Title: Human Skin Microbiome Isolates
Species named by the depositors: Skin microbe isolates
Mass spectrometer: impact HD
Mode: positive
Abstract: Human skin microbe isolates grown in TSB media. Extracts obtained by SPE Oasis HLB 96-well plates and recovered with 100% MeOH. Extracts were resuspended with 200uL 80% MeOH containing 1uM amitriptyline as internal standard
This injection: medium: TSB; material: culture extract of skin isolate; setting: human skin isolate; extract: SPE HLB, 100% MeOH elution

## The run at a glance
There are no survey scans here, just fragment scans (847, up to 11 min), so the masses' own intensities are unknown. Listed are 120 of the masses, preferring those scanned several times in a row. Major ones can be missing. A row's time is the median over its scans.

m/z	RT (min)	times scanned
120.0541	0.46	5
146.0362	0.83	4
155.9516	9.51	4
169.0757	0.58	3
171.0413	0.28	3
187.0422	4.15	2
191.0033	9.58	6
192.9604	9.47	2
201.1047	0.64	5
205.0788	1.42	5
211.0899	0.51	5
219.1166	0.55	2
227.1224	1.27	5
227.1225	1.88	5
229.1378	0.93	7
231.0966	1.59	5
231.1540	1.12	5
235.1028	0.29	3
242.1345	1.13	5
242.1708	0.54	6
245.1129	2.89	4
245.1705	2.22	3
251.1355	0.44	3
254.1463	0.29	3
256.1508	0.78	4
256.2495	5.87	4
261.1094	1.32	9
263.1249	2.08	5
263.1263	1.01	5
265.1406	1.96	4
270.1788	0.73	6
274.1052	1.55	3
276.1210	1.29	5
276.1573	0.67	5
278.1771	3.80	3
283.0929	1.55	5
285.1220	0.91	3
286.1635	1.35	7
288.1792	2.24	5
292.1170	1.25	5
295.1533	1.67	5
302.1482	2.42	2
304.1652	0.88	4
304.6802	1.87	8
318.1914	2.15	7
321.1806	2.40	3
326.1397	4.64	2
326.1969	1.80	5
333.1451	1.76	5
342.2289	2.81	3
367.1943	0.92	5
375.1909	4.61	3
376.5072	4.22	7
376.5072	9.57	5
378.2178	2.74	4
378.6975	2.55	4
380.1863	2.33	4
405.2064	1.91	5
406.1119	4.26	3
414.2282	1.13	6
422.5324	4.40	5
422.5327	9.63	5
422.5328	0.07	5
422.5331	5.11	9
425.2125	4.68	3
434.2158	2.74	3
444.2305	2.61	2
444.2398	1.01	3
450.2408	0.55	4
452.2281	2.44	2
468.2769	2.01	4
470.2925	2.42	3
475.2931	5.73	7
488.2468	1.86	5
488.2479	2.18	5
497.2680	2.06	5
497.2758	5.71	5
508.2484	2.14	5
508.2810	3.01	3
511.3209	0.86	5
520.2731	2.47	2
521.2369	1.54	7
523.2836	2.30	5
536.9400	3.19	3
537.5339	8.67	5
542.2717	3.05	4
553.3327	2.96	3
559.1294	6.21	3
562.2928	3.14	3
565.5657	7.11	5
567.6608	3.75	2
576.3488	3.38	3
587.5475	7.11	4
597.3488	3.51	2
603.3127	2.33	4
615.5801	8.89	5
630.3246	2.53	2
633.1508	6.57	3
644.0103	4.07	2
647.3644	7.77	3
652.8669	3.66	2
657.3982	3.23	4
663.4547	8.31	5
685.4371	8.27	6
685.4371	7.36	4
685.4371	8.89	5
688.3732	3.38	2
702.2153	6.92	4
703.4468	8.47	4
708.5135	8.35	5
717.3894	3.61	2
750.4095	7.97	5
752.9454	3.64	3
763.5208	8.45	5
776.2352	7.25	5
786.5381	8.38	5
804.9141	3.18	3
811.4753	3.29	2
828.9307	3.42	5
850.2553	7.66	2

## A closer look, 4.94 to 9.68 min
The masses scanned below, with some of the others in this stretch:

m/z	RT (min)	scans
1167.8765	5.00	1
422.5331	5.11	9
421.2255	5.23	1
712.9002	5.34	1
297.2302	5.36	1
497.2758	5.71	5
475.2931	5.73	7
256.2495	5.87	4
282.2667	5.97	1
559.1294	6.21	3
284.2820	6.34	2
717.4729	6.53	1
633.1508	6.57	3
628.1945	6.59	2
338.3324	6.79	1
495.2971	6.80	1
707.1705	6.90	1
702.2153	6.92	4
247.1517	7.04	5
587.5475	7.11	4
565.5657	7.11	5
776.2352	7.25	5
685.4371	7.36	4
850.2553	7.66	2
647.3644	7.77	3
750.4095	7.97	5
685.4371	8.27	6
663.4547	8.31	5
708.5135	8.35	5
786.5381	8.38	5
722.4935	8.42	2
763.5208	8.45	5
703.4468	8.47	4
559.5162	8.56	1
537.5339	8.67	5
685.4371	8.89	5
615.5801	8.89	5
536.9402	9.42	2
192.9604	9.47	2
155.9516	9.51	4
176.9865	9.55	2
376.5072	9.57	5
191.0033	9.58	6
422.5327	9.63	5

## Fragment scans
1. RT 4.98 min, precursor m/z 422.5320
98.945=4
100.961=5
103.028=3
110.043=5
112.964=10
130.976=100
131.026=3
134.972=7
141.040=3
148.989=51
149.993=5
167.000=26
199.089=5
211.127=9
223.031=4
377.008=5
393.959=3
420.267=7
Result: Likely inorganic or metal-containing ion.

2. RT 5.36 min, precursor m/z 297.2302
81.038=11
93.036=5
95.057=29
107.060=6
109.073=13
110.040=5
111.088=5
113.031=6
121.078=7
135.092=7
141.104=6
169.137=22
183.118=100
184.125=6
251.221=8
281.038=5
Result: Low-mass fragments fit 135.092 C8H11N2+, 107.060 C6H7N2+.

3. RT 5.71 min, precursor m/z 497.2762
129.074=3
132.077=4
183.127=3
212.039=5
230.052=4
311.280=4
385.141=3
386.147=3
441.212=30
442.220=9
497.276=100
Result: Ion formula probably C26H34N8NaO+. A better scan would help confirm this.
Annotated peaks: 497.276 C26H34N8NaO+ precursor; 442.220 C22H27N8NaO+•; 441.212 C22H26N8NaO+ loss of C4H8

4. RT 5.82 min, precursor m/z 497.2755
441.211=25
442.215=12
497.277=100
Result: Ion formula probably C27H37N4O5+. A better scan would help confirm this.

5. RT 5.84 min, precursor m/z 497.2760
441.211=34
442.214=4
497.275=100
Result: Ion formula probably C27H37N4O5+. A better scan would help confirm this.

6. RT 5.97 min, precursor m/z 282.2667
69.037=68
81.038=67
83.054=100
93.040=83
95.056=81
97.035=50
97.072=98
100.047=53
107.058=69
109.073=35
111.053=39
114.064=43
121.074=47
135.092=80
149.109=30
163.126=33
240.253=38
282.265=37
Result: Not annotated.

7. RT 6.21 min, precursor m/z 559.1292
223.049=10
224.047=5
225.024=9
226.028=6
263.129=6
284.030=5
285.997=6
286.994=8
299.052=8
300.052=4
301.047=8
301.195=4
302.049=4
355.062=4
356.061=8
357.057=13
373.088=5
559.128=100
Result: Ion formula probably C26H25ClN6NaO3S+. A better scan would help confirm this.
Structure candidates for C26H25ClN6O3S [M+Na]+, most likely first: 8% N#CCCN(C1CCCC1)S(=O)(=O)c1ccc(Nc2ncc3c(n2)-c2ccc(Cl)cc2NC(=O)C3)cc1; 3% [C-]#[N+]CCN(C1CCCC1)S(=O)(=O)c1ccc(Nc2ncc3c(n2)-c2ccc(Cl)cc2NC(=O)C3)cc1; 89% not listed
Annotated peaks: 559.128 C26H25ClN6NaO3S+ precursor; 299.052 C20H11OS+; 286.994 C10H5ClN4NaO3+; 284.030 C16H11ClNS+

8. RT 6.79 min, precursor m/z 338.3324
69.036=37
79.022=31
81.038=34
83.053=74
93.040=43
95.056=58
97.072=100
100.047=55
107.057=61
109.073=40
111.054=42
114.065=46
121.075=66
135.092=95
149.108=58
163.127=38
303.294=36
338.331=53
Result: Mass differences fit H2O + NH3 to 303.294.

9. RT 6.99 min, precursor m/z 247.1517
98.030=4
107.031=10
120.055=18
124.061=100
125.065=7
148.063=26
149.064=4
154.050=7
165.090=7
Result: Unknown.

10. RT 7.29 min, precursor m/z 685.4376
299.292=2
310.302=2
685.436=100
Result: Ion formula probably C37H67O7P2+. A better scan would help confirm this.

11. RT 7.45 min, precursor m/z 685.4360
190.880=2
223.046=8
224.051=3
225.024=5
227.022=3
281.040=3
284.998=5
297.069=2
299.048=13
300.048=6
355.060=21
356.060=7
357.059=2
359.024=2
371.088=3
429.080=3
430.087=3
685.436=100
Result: Ion formula probably C42H63NaO4P+. Another ion of the same compound would help confirm this.

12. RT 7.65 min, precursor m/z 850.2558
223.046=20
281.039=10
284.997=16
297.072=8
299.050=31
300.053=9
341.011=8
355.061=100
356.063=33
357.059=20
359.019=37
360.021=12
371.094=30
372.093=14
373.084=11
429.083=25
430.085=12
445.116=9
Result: Ion formula probably C42H44NO18+. Another ion of the same compound would help confirm this.
Annotated peaks: 429.083 C21H17O10+; 372.093 C15H18NO10+; 284.997 C6H7NO12+•

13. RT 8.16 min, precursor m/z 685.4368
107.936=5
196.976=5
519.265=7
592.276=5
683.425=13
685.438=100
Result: The ion is C42H63NaO4P+. Another ion of the same compound would help confirm this.

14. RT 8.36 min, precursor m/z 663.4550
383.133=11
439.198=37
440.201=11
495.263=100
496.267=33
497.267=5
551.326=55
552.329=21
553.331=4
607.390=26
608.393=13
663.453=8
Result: The ion is C42H64O4P+. A better scan would help confirm this.

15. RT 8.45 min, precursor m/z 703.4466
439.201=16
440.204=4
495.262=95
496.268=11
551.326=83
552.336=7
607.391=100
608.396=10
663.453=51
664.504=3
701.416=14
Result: Ion formula probably C42H65NaO5P+.
Annotated peaks: 551.326 C32H49NaO4P+; 495.262 C28H41NaO4P+; 439.201 C24H33NaO4P+

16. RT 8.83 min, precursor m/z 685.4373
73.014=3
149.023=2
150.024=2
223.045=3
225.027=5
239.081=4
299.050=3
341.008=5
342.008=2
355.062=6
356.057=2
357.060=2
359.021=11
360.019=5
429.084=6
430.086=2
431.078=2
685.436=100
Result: Ion formula probably C42H63NaO4P+. Another ion of the same compound would help confirm this.

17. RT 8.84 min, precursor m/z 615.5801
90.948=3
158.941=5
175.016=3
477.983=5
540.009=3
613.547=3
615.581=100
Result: Likely inorganic or metal-containing ion.

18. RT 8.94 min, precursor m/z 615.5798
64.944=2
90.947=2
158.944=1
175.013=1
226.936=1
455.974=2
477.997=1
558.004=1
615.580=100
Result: Likely inorganic or metal-containing ion.

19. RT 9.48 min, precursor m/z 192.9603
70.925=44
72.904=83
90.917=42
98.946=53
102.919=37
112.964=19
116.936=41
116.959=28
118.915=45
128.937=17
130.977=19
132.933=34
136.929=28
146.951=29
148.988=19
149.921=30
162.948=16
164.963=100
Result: Likely inorganic or metal-containing ion.

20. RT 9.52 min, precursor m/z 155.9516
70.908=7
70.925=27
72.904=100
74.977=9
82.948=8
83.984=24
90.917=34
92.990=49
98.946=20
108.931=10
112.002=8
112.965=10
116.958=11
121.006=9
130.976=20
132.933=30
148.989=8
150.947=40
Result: Likely inorganic or metal-containing ion.

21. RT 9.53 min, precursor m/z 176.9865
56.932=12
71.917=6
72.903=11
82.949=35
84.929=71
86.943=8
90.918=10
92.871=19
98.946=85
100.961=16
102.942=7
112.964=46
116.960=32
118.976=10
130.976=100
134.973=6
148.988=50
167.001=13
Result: Likely inorganic or metal-containing ion.

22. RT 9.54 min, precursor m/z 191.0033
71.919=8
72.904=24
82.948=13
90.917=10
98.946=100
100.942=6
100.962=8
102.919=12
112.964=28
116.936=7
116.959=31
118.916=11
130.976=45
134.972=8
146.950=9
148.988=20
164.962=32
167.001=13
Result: Likely inorganic or metal-containing ion.

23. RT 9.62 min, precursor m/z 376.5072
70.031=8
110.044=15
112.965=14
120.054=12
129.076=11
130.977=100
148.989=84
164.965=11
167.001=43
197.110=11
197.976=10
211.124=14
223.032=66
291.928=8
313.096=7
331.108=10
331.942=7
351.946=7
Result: Likely inorganic or metal-containing ion. A better scan would help confirm this.

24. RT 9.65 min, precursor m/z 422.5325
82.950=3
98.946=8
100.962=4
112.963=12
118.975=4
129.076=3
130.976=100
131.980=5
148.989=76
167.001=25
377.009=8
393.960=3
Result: Likely inorganic or metal-containing ion.

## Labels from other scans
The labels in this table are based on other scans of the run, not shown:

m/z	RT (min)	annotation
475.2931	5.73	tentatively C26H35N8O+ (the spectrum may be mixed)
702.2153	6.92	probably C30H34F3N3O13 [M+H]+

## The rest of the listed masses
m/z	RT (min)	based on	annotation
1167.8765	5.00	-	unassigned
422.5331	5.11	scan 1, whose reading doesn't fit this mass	unassigned
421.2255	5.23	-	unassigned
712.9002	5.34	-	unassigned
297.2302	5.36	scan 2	unassigned
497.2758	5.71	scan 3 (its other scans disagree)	tentatively C26H34N8NaO+
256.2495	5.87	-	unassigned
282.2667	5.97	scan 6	unassigned
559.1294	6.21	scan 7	tentatively C26H25ClN6NaO3S+
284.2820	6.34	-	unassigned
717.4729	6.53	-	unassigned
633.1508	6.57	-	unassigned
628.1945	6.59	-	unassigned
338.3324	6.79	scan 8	unassigned
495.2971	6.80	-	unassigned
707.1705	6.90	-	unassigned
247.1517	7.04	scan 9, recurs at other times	unassigned (perhaps background, or a peak's tail)
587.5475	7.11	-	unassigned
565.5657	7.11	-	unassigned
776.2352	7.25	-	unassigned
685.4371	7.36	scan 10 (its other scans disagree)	tentatively C37H67O7P2+
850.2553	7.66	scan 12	tentatively C42H44NO18+
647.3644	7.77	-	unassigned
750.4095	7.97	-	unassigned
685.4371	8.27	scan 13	probably C42H63NaO4P+
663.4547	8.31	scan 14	probably C42H64O4P+
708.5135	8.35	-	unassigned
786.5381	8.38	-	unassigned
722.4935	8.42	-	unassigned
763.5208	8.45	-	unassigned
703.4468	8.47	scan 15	tentatively C42H65NaO5P+
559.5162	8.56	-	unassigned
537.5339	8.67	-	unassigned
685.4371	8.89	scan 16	tentatively C42H63NaO4P+
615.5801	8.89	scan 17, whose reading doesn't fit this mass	unassigned
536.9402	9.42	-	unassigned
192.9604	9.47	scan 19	probably an inorganic or metal-containing ion
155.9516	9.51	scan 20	probably an inorganic or metal-containing ion
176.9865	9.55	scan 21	probably an inorganic or metal-containing ion
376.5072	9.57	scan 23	probably an inorganic or metal-containing ion
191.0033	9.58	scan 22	probably an inorganic or metal-containing ion
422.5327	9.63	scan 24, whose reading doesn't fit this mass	unassigned